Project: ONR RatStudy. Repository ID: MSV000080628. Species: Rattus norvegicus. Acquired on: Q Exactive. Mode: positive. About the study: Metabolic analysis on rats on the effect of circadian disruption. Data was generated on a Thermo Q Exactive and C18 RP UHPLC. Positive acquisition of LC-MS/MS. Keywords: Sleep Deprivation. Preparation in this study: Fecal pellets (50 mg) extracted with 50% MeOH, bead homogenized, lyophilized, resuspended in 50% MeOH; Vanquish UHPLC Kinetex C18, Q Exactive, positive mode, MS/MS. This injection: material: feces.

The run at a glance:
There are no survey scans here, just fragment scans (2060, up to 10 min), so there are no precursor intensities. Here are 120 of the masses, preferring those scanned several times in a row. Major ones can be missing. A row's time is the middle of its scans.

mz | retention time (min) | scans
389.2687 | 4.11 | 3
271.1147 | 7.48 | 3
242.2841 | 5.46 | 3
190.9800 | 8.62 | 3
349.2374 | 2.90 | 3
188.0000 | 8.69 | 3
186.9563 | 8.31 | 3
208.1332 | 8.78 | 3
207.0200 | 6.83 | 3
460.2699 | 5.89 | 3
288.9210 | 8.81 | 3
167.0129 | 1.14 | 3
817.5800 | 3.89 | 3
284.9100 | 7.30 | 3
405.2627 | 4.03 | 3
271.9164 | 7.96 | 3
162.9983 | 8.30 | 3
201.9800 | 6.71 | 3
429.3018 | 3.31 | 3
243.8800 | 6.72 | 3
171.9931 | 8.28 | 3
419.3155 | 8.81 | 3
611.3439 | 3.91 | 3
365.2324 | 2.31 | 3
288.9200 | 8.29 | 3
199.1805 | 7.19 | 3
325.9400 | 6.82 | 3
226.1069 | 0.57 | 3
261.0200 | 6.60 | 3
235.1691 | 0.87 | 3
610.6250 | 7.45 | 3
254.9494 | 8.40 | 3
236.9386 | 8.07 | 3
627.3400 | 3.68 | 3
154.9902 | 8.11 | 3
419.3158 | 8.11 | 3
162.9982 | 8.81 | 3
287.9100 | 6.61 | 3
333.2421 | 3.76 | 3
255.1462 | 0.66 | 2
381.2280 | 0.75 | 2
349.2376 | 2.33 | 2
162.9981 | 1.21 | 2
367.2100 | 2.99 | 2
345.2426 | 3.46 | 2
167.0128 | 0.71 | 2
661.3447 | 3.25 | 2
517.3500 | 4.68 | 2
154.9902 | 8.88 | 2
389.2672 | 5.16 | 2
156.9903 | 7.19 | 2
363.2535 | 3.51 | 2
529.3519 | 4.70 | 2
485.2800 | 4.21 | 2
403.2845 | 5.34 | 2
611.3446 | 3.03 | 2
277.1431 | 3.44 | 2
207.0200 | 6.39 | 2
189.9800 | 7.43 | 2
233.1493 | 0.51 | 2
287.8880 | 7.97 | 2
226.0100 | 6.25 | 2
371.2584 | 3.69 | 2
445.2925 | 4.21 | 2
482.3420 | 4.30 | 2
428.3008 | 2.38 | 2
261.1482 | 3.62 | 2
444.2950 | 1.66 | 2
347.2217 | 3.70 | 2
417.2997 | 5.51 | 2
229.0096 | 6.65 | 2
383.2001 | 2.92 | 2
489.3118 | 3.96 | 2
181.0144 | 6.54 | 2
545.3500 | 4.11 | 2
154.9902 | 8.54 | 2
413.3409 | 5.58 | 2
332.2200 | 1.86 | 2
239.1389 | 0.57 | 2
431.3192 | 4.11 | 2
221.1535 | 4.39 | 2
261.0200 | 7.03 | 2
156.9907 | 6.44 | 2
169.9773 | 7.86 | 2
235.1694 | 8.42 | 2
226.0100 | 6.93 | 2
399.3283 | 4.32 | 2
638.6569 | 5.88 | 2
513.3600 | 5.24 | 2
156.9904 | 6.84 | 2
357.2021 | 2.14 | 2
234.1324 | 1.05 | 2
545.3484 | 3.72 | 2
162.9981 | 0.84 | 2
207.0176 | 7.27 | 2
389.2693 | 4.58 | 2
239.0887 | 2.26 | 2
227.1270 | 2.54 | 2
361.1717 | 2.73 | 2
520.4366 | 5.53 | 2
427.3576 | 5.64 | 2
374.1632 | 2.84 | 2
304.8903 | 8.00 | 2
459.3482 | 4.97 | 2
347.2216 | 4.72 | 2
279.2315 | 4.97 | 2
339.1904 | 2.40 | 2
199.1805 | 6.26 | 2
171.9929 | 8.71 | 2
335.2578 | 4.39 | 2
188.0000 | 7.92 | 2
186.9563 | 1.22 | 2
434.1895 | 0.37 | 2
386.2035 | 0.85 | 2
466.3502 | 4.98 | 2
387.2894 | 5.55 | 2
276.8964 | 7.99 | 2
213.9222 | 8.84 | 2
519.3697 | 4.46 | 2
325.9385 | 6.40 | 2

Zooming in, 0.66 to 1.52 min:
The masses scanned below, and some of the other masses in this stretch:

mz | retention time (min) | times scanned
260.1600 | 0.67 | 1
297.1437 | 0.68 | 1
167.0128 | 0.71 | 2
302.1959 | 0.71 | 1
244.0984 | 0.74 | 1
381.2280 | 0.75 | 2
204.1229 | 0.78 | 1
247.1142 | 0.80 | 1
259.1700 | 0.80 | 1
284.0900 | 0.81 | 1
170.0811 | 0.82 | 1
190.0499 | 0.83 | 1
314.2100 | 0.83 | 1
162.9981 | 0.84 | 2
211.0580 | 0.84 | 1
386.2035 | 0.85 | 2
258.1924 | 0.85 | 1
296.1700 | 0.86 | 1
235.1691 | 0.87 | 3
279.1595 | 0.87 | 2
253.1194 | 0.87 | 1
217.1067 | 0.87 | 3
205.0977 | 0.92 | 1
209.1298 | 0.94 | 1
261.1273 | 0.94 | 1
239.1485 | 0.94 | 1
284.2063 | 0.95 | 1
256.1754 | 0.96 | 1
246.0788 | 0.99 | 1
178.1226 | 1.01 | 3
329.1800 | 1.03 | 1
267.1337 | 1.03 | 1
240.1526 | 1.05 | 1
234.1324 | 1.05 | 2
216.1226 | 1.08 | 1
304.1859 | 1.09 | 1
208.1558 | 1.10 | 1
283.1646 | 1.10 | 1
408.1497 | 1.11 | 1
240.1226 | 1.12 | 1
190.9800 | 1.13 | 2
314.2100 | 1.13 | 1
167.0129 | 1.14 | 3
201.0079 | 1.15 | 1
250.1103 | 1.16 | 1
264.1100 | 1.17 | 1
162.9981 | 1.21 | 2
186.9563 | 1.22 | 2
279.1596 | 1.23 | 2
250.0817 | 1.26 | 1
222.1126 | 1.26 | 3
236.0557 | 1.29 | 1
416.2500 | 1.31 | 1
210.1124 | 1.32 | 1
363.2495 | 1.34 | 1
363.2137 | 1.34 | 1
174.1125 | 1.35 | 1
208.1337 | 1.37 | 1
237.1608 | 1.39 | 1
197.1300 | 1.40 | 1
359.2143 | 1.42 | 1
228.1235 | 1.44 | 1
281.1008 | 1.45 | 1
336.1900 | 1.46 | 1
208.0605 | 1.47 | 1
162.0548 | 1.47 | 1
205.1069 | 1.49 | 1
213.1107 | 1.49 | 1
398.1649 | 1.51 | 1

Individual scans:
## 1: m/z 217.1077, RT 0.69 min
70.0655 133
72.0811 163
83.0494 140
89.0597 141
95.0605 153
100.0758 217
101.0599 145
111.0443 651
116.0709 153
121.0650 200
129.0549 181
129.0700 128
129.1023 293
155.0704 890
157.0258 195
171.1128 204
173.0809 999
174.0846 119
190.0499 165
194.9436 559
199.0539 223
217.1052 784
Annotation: Small ions: 95.0605 C5H7N2+, 89.0597 C4H9O2+, 72.0811 C4H10N+, 70.0655 C4H8N+.

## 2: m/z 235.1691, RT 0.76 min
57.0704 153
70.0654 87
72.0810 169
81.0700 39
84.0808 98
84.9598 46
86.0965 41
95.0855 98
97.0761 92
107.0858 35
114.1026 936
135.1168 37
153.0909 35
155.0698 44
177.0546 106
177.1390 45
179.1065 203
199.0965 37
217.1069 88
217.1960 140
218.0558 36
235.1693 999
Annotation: Neutral losses: C4H8 to 179.1065. Small ions: 95.0855 C7H11+, 84.0808 C5H10N+, 72.0810 C4H10N+, 70.0654 C4H8N+, 57.0704 C4H9+.

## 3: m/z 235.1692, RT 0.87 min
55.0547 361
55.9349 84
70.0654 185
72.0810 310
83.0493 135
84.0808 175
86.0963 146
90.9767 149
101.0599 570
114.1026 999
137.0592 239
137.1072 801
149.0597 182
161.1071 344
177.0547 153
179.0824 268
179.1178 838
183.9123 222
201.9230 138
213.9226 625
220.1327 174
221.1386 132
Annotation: Small ions: 161.1071 C10H13N2+, 86.0963 C5H12N+, 84.0808 C5H10N+, 72.0810 C4H10N+, 70.0654 C4H8N+, 55.0547 C4H7+. Commonly read as 84.0808 (lysine or pipecolate immonium), 70.0654 (proline immonium), though other structures fit.

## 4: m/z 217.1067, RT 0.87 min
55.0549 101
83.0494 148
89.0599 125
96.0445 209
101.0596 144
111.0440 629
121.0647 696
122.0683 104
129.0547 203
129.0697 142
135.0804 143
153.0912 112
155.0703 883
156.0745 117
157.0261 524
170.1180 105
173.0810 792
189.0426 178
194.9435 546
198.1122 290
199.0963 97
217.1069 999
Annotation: Best ion formula, uncertain: C9H14N4NaO+.

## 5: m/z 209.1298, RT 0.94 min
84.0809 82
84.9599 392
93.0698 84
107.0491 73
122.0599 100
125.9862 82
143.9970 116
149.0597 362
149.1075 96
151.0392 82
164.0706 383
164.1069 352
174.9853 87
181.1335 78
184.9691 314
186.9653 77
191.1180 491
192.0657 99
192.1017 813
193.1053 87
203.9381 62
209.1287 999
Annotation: Best ion formula, uncertain: C11H17N2O2+. A better scan would help confirm this. Confidence 0.76.
Peaks: 84.0809 C5H10N+ (loss of C6H7NO2); 93.0698 C7H9+ (loss of C4H8N2O2); 107.0491 C7H7O+ (loss of C4H10N2O); 122.0599 C7H8NO+ (loss of C4H9NO); 149.0597 C9H9O2+ (loss of C2H8N2); 149.1075 C9H13N2+ (loss of C2H4O2); 164.0706 C9H10NO2+ (loss of C2H7N); 164.1069 C10H14NO+ (loss of CH3NO); 181.1335 C10H17N2O+ (loss of CO); 191.1180 C11H15N2O+ (loss of H2O); 192.1017 C11H14NO2+ (loss of NH3); 209.1287 C11H17N2O2+ precursor

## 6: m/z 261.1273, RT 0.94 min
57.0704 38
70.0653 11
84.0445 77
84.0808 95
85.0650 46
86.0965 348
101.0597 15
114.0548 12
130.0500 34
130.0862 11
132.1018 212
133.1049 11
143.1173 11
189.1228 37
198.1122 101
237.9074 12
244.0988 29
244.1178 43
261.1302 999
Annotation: Candidate ion formulas, none certain: C11H21N2O3S+, score 0.89. If right, neutral C11H20N2O3S, [M+H]+. Assuming C11H21N2O3S+: peaks explained: 244.0988 C11H18NO3S+, 198.1122 C10H16NO3+, 189.1228 C8H17N2O3+, 132.1018 C6H14NO2+, 130.0500 C5H8NO3+, 101.0597 C5H9O2+, 86.0965 C5H12N+, 85.0650 C5H9O+, 84.0808 C5H10N+, 84.0445 C4H6NO+, 57.0704 C4H9+.

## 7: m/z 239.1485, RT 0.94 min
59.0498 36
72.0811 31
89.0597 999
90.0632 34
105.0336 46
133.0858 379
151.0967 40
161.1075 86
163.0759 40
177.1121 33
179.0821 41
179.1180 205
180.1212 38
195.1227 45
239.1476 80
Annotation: Ion formula C10H23O6+; adduct and structure open. May be an in-source fragment. Confidence 0.98.
Peaks: 89.0597 C4H9O2+ (loss of C6H14O4); 105.0336 C7H5O+; 133.0858 C6H13O3+ (loss of C4H10O3); 151.0967 C6H15O4+ (loss of C4H8O2); 195.1227 C8H19O5+ (loss of C2H4O); 239.1476 C10H23O6+ precursor

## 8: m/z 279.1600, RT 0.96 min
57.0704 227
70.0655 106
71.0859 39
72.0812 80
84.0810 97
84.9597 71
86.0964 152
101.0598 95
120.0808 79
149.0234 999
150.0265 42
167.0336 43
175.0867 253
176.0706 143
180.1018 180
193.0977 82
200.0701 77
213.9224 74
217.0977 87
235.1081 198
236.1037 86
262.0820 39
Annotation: Small ions: 120.0808 C8H10N+, 86.0964 C5H12N+, 84.0810 C5H10N+, 72.0812 C4H10N+, 70.0655 C4H8N+, 57.0704 C4H9+. Commonly read as 86.0964 (leucine or isoleucine immonium), though other structures fit.

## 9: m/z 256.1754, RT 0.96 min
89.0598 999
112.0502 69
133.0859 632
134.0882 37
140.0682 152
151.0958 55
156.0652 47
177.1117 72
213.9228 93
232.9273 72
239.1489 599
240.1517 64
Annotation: [M+NH4]+ of C10H22O6, probably pentaethylene glycol, OCCOCCOCCOCCOCCO. Confidence 0.81.
Peaks: 89.0598 C4H9O2+; 133.0859 C6H13O3+; 151.0958 C6H15O4+ (loss of C4H11NO2); 177.1117 C8H17O4+; 239.1489 C10H23O6+ (loss of NH3)
Ranked candidates for C10H22O6 [M+NH4]+: pentaethylene glycol, OCCOCCOCCOCCOCCO, p=0.81; not listed, p=0.19

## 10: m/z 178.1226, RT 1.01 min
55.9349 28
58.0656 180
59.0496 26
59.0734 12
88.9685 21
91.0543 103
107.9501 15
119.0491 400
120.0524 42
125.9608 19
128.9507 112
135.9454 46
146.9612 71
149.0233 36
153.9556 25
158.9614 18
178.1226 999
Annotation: [M]+ of C11H16NO; best candidate, uncertain: trimethyl(phenacyl)azanium, C[N+](C)(C)CC(=O)c1ccccc1. Confidence 0.63.
Peaks: 58.0656 C3H8N+ (loss of C8H8O); 59.0496 C3H7O+ (loss of C8H9N); 91.0543 C7H7+ (loss of C4H9NO); 119.0491 C8H7O+ (loss of C3H9N); 178.1226 C11H16NO+ precursor
Ranked candidates for C11H16NO [M]+: trimethyl(phenacyl)azanium, C[N+](C)(C)CC(=O)c1ccccc1, p=0.63; not listed, p=0.37

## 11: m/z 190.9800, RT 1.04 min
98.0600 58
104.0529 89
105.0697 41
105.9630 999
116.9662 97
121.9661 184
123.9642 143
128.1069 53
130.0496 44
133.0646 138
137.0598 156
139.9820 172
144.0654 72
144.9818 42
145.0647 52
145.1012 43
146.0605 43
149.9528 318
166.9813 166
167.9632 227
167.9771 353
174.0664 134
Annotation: Likely inorganic or metal-containing ion. Confidence 0.80.

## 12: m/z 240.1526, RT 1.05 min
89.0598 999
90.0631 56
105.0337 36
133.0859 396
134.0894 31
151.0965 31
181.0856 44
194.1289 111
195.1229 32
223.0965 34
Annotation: [M+H]+ of C10H22O6, probably pentaethylene glycol, OCCOCCOCCOCCOCCO. Confidence 0.73. Class: Organooxygen compounds. What was isolated is the M+1 isotope of that ion.

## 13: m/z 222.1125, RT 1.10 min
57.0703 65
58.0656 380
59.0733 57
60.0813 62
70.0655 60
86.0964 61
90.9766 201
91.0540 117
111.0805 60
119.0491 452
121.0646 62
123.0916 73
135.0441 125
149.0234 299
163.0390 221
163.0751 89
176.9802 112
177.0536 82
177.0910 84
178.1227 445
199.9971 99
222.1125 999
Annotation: Ion formula C12H16NO3+; adduct and structure open. Confidence 1.00.
Peaks: 57.0703 C4H9+ (loss of C8H7NO3); 58.0656 C3H8N+ (loss of C9H8O3); 60.0813 C3H10N+ (loss of C9H6O3); 70.0655 C4H8N+ (loss of C8H8O3); 86.0964 C5H12N+ (loss of C7H4O3); 91.0540 C7H7+ (loss of C5H9NO3); 111.0805 C7H11O+ (loss of C5H5NO2); 119.0491 C8H7O+ (loss of C4H9NO2); 121.0646 C8H9O+ (loss of C4H7NO2); 135.0441 C8H7O2+ (loss of C4H9NO); 149.0234 C8H5O3+ (loss of C4H11N); 163.0390 C9H7O3+ (loss of C3H9N); 163.0751 C10H11O2+ (loss of C2H5NO); 177.0536 C10H9O3+ (loss of C2H7N); 177.0910 C11H13O2+ (loss of CH3NO); 178.1227 C11H16NO+ (loss of CO2); 222.1125 C12H16NO3+ precursor
Ranked candidates for C12H16NO3 [M]+: C[N+](C)(C)CC(=O)c1ccc(C(=O)O)cc1 (in silico), p=0.09; C[N+](C)(C)C(C(=O)O)C(=O)c1ccccc1 (in silico), p=0.07; not listed, p=0.84

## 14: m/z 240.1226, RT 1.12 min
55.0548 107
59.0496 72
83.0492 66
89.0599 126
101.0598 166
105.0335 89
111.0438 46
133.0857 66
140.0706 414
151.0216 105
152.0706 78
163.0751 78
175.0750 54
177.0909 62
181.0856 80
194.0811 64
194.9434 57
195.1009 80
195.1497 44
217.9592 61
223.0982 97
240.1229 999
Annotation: Best ion formula, uncertain: C12H18NO4+. Confidence 0.63.
Peaks: 55.0548 C4H7+ (loss of C8H11NO4); 59.0496 C3H7O+ (loss of C9H11NO3); 83.0492 C5H7O+ (loss of C7H11NO3); 89.0599 C4H9O2+ (loss of C8H9NO2); 101.0598 C5H9O2+ (loss of C7H9NO2); 105.0335 C7H5O+ (loss of C5H13NO3); 111.0438 C6H7O2+ (loss of C6H11NO2); 133.0857 C6H13O3+ (loss of C6H5NO); 140.0706 C7H10NO2+ (loss of C5H8O2); 152.0706 C8H10NO2+ (loss of C4H8O2); 163.0751 C10H11O2+ (loss of C2H7NO2); 175.0750 C11H11O2+; 177.0909 C11H13O2+ (loss of CH5NO2); 181.0856 C10H13O3+ (loss of C2H5NO); 194.0811 C10H12NO3+ (loss of C2H6O); 195.1009 C11H15O3+ (loss of CH3NO); 240.1229 C12H18NO4+ precursor

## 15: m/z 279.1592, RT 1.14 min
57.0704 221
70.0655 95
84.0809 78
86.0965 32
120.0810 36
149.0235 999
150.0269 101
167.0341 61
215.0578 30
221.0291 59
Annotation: Likely formula C16H22O4 ([M+H]+, ion C16H23O4+). Confidence 0.90. Class: Benzene and substituted derivatives.
Peaks: 57.0704 C4H9+; 149.0235 C8H5O3+ (loss of C8H18O); 167.0341 C8H7O4+ (loss of C8H16)
Ranked candidates for C16H22O4 [M+H]+: Octyl hydrogen phthalate, CCCCCCCCOC(=O)c1ccccc1C(=O)O, p=0.10; Diisobutyl phthalate, CC(C)COC(=O)c1ccccc1C(=O)OCC(C)C, p=0.09; Dibutyl phthalate, CCCCOC(=O)c1ccccc1C(=O)OCCCC, p=0.07; 1-O-butyl 2-O-tert-butyl benzene-1,2-dicarboxylate, CCCCOC(=O)c1ccccc1C(=O)OC(C)(C)C, p=0.04; not listed, p=0.70

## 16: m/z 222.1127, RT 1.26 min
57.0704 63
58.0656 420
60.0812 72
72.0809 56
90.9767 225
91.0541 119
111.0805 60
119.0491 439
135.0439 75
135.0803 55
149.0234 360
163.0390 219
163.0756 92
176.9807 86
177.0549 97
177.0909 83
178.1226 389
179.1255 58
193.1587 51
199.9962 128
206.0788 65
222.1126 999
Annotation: Ion formula C12H16NO3+; adduct and structure open. Confidence 1.00.
Peaks: 57.0704 C4H9+ (loss of C8H7NO3); 58.0656 C3H8N+ (loss of C9H8O3); 60.0812 C3H10N+ (loss of C9H6O3); 72.0809 C4H10N+ (loss of C8H6O3); 91.0541 C7H7+ (loss of C5H9NO3); 111.0805 C7H11O+ (loss of C5H5NO2); 119.0491 C8H7O+ (loss of C4H9NO2); 135.0439 C8H7O2+ (loss of C4H9NO); 135.0803 C9H11O+ (loss of C3H5NO2); 149.0234 C8H5O3+ (loss of C4H11N); 163.0390 C9H7O3+ (loss of C3H9N); 163.0756 C10H11O2+ (loss of C2H5NO); 177.0549 C10H9O3+ (loss of C2H7N); 177.0909 C11H13O2+ (loss of CH3NO); 178.1226 C11H16NO+ (loss of CO2); 222.1126 C12H16NO3+ precursor
Ranked candidates for C12H16NO3 [M]+: C[N+](C)(C)CC(=O)c1ccc(C(=O)O)cc1 (in silico), p=0.09; C[N+](C)(C)C(C(=O)O)C(=O)c1ccccc1 (in silico), p=0.07; not listed, p=0.84

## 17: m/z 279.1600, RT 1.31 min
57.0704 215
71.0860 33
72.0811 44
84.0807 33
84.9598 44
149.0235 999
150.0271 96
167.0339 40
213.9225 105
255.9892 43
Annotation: Likely formula C16H22O4 ([M+H]+, ion C16H23O4+). Confidence 0.97.
Peaks: 57.0704 C4H9+; 149.0235 C8H5O3+ (loss of C8H18O); 167.0339 C8H7O4+ (loss of C8H16)

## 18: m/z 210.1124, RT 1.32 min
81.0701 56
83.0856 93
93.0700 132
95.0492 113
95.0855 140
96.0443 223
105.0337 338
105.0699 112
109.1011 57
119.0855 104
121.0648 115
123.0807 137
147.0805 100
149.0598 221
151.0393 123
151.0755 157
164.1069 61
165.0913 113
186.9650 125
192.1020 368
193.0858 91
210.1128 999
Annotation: Likely formula C11H15NO3 ([M+H]+, ion C11H16NO3+). Confidence 0.70.
Peaks: 81.0701 C6H9+ (loss of C5H7NO3); 83.0856 C6H11+ (loss of C5H5NO3); 93.0700 C7H9+ (loss of C4H7NO3); 95.0492 C6H7O+ (loss of C5H9NO2); 95.0855 C7H11+ (loss of C4H5NO3); 96.0443 C5H6NO+ (loss of C6H10O2); 105.0337 C7H5O+ (loss of C4H11NO2); 105.0699 C8H9+ (loss of C3H7NO3); 109.1011 C8H13+ (loss of C3H3NO3); 119.0855 C9H11+ (loss of C2H5NO3); 121.0648 C8H9O+ (loss of C3H7NO2); 123.0807 C8H11O+ (loss of C3H5NO2); 147.0805 C10H11O+ (loss of CH5NO2); 149.0598 C9H9O2+ (loss of C2H7NO); 151.0393 C8H7O3+ (loss of C3H9N); 151.0755 C9H11O2+ (loss of C2H5NO); 164.1069 C10H14NO+ (loss of CH2O2); 165.0913 C10H13O2+ (loss of CH3NO); 192.1020 C11H14NO2+ (loss of H2O); 193.0858 C11H13O3+ (loss of NH3); 210.1128 C11H16NO3+ precursor

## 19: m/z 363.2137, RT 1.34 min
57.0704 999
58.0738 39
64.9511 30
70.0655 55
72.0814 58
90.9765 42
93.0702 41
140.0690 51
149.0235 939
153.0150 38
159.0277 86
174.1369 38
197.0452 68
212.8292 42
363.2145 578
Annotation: Small ions: 72.0814 C4H10N+, 70.0655 C4H8N+, 57.0704 C4H9+.

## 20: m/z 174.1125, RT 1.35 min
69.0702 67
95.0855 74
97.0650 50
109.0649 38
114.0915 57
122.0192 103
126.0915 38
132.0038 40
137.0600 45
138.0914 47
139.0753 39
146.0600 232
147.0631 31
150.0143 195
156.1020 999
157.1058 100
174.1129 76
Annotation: Likely formula C8H15NO3 ([M+H]+, ion C8H16NO3+). Confidence 0.81.
Peaks: 69.0702 C5H9+ (loss of C3H7NO3); 95.0855 C7H11+ (loss of CH5NO3); 97.0650 C6H9O+ (loss of C2H7NO2); 114.0915 C6H12NO+ (loss of C2H4O2); 138.0914 C8H12NO+ (loss of 2 H2O); 156.1020 C8H14NO2+ (loss of H2O); 174.1129 C8H16NO3+ precursor

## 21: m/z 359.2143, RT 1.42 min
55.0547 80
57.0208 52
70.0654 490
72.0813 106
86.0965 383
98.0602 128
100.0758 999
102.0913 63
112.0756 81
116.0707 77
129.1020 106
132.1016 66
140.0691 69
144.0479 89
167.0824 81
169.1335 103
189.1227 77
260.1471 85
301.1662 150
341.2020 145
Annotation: Candidate ion formulas, none certain: C12H31N4O8+, score 0.12. Small ions: 116.0707 C5H10NO2+, 86.0965 C5H12N+, 72.0813 C4H10N+, 70.0654 C4H8N+, 55.0547 C4H7+. Commonly read as 86.0965 (leucine or isoleucine immonium), 70.0654 (proline immonium), though other structures fit.

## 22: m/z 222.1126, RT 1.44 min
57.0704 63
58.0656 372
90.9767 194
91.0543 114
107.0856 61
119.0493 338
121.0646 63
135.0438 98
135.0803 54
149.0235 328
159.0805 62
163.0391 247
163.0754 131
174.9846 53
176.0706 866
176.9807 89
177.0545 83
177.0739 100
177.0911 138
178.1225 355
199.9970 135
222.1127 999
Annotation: Likely formula C12H15NO3 ([M+H]+, ion C12H16NO3+). Confidence 0.91.
Peaks: 57.0704 C4H9+ (loss of C8H7NO3); 58.0656 C3H8N+ (loss of C9H8O3); 91.0543 C7H7+ (loss of C5H9NO3); 107.0856 C8H11+ (loss of C4H5NO3); 119.0493 C8H7O+ (loss of C4H9NO2); 121.0646 C8H9O+ (loss of C4H7NO2); 135.0438 C8H7O2+ (loss of C4H9NO); 135.0803 C9H11O+ (loss of C3H5NO2); 149.0235 C8H5O3+ (loss of C4H11N); 159.0805 C11H11O+ (loss of CH5NO2); 163.0391 C9H7O3+ (loss of C3H9N); 163.0754 C10H11O2+ (loss of C2H5NO); 176.0706 C10H10NO2+ (loss of C2H6O); 177.0545 C10H9O3+ (loss of C2H7N); 177.0911 C11H13O2+ (loss of CH3NO); 178.1225 C11H16NO+ (loss of CO2); 222.1127 C12H16NO3+ precursor

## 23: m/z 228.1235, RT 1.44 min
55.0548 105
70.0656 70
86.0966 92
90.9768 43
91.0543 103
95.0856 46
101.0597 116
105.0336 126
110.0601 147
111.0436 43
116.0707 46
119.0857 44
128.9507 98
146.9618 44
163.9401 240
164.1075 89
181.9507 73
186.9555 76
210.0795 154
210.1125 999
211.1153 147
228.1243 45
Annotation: Ion formula C11H18NO4+; adduct and structure open. Confidence 0.93.
Peaks: 55.0548 C4H7+ (loss of C7H11NO4); 70.0656 C4H8N+ (loss of C7H10O4); 86.0966 C5H12N+ (loss of C6H6O4); 91.0543 C7H7+ (loss of C4H11NO4); 95.0856 C7H11+ (loss of C4H7NO4); 101.0597 C5H9O2+ (loss of C6H9NO2); 105.0336 C7H5O+; 110.0601 C6H8NO+ (loss of C5H10O3); 111.0436 C6H7O2+ (loss of C5H11NO2); 116.0707 C5H10NO2+ (loss of C6H8O2); 119.0857 C9H11+ (loss of C2H7NO4); 164.1075 C10H14NO+ (loss of CH2O2 + H2O); 210.1125 C11H16NO3+ (loss of H2O); 228.1243 C11H18NO4+ precursor
Ranked candidates for C11H17NO4 [M+H]+: Dimetofrine, CNCC(O)c1cc(OC)c(O)c(OC)c1, p=0.10; not listed, p=0.90

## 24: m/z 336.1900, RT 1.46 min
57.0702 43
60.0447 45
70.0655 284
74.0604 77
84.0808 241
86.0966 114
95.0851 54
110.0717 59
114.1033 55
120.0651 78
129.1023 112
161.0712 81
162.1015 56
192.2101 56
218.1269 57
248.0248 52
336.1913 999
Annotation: Small ions: 120.0651 C4H10NO3+, 95.0851 C7H11+, 86.0966 C5H12N+, 84.0808 C5H10N+, 74.0604 C3H8NO+, 70.0655 C4H8N+, 60.0447 C2H6NO+, 57.0702 C4H9+. Commonly read as 86.0966 (leucine or isoleucine immonium), 84.0808 (lysine or pipecolate immonium), 70.0655 (proline immonium), though other structures fit.

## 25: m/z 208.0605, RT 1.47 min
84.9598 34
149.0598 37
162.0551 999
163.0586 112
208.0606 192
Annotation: Likely formula C10H9NO4 ([M+H]+, ion C10H10NO4+). Confidence 0.92.
Peaks: 162.0551 C9H8NO2+ (loss of CH2O2); 208.0606 C10H10NO4+ precursor

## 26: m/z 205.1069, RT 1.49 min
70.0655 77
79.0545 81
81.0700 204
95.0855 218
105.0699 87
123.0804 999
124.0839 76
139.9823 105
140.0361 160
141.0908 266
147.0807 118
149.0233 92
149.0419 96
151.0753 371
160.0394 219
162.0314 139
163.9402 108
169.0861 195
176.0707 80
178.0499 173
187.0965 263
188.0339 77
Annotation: Likely formula C9H16O5 ([M+H]+, ion C9H17O5+). Confidence 0.98.
Peaks: 79.0545 C6H7+; 81.0700 C6H9+ (loss of C3H8O5); 95.0855 C7H11+ (loss of C2H6O5); 105.0699 C8H9+; 123.0804 C8H11O+; 141.0908 C8H13O2+ (loss of CH2O2 + H2O); 151.0753 C9H11O2+ (loss of 3 H2O); 169.0861 C9H13O3+ (loss of 2 H2O); 187.0965 C9H15O4+ (loss of H2O)

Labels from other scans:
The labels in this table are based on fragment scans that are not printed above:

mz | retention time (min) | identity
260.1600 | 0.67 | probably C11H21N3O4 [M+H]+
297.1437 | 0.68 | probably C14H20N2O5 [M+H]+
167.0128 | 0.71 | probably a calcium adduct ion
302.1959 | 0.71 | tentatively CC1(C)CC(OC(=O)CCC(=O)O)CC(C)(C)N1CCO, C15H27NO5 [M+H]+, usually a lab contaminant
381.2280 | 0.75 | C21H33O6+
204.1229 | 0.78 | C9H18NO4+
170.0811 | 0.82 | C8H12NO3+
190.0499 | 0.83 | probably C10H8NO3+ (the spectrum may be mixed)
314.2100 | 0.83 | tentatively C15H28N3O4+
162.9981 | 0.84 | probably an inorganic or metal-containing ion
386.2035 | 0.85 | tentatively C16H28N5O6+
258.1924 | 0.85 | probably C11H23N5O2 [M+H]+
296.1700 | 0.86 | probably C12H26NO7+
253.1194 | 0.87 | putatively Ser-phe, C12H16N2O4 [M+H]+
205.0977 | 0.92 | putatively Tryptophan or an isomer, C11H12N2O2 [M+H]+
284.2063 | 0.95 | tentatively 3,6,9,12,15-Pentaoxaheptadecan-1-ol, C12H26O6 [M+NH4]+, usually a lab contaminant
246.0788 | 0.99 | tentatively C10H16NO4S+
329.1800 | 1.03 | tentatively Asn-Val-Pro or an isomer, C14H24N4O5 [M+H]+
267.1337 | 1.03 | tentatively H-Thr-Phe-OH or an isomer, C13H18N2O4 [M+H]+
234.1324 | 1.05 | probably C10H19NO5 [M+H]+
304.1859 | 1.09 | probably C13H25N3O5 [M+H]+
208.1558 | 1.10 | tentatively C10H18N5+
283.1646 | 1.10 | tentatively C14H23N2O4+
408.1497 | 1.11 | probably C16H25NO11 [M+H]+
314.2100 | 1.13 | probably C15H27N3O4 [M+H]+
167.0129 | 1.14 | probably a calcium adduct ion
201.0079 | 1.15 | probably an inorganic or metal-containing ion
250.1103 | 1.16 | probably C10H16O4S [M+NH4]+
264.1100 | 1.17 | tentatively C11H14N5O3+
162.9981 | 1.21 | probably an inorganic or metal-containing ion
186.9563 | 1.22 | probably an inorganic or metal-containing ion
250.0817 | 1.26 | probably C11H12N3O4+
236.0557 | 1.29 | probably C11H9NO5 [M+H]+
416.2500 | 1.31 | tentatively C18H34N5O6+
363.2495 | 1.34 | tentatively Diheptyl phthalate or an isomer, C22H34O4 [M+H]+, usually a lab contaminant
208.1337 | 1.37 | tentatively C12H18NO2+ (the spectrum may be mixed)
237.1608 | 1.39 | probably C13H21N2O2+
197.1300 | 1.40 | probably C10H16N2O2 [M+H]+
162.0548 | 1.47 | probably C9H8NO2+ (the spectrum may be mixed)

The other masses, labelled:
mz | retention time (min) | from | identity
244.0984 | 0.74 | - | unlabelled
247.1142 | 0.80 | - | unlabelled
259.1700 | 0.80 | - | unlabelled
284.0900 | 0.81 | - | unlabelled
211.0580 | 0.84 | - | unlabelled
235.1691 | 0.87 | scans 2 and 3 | unlabelled
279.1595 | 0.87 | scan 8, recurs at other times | unlabelled (perhaps background, or a peak's tail)
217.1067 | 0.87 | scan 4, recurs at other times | tentatively C9H14N4NaO+ (perhaps background, or a peak's tail)
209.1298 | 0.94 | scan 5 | tentatively C11H17N2O2+
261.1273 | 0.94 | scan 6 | unlabelled
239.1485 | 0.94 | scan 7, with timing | probably [M+H]+ of the molecule that gives 256.1754 (likely pentaethylene glycol), usually a lab contaminant
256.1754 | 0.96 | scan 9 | likely pentaethylene glycol, C10H22O6 [M+NH4]+, usually a lab contaminant
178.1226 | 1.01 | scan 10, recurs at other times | tentatively trimethyl(phenacyl)azanium, C11H16NO [M]+ (perhaps background, or a peak's tail)
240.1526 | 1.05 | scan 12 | perhaps an isotope peak of C10H23O6+
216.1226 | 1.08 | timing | probably [M+H-H2O]+ of the molecule that gives 234.1324 (C10H19NO5)
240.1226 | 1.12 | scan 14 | tentatively C12H18NO4+
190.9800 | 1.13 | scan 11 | probably an inorganic or metal-containing ion
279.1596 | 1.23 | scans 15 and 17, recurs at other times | probably C16H22O4 [M+H]+ (perhaps background, or a peak's tail)
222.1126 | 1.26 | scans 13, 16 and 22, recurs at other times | probably C12H15NO3 [M+H]+ (perhaps background, or a peak's tail)
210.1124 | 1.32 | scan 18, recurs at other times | probably C11H15NO3 [M+H]+ (perhaps background, or a peak's tail)
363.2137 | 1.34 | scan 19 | unlabelled
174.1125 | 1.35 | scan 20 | probably C8H15NO3 [M+H]+
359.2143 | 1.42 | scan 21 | unlabelled
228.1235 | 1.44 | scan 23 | C11H18NO4+
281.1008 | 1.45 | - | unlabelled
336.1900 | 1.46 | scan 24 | unlabelled
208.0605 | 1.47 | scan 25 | probably C10H9NO4 [M+H]+
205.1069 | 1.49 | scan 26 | probably C9H16O5 [M+H]+
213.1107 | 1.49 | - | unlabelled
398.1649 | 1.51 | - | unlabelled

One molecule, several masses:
- At 0.96 min, 2 masses probably come from one molecule, likely pentaethylene glycol (C10H22O6), usually a lab contaminant: 256.1754 [M+NH4]+ and 239.1485 [M+H]+.
- At 1.05 min, 2 masses probably come from one molecule, C10H19NO5: 234.1324 [M+H]+ and 216.1226 [M+H-H2O]+.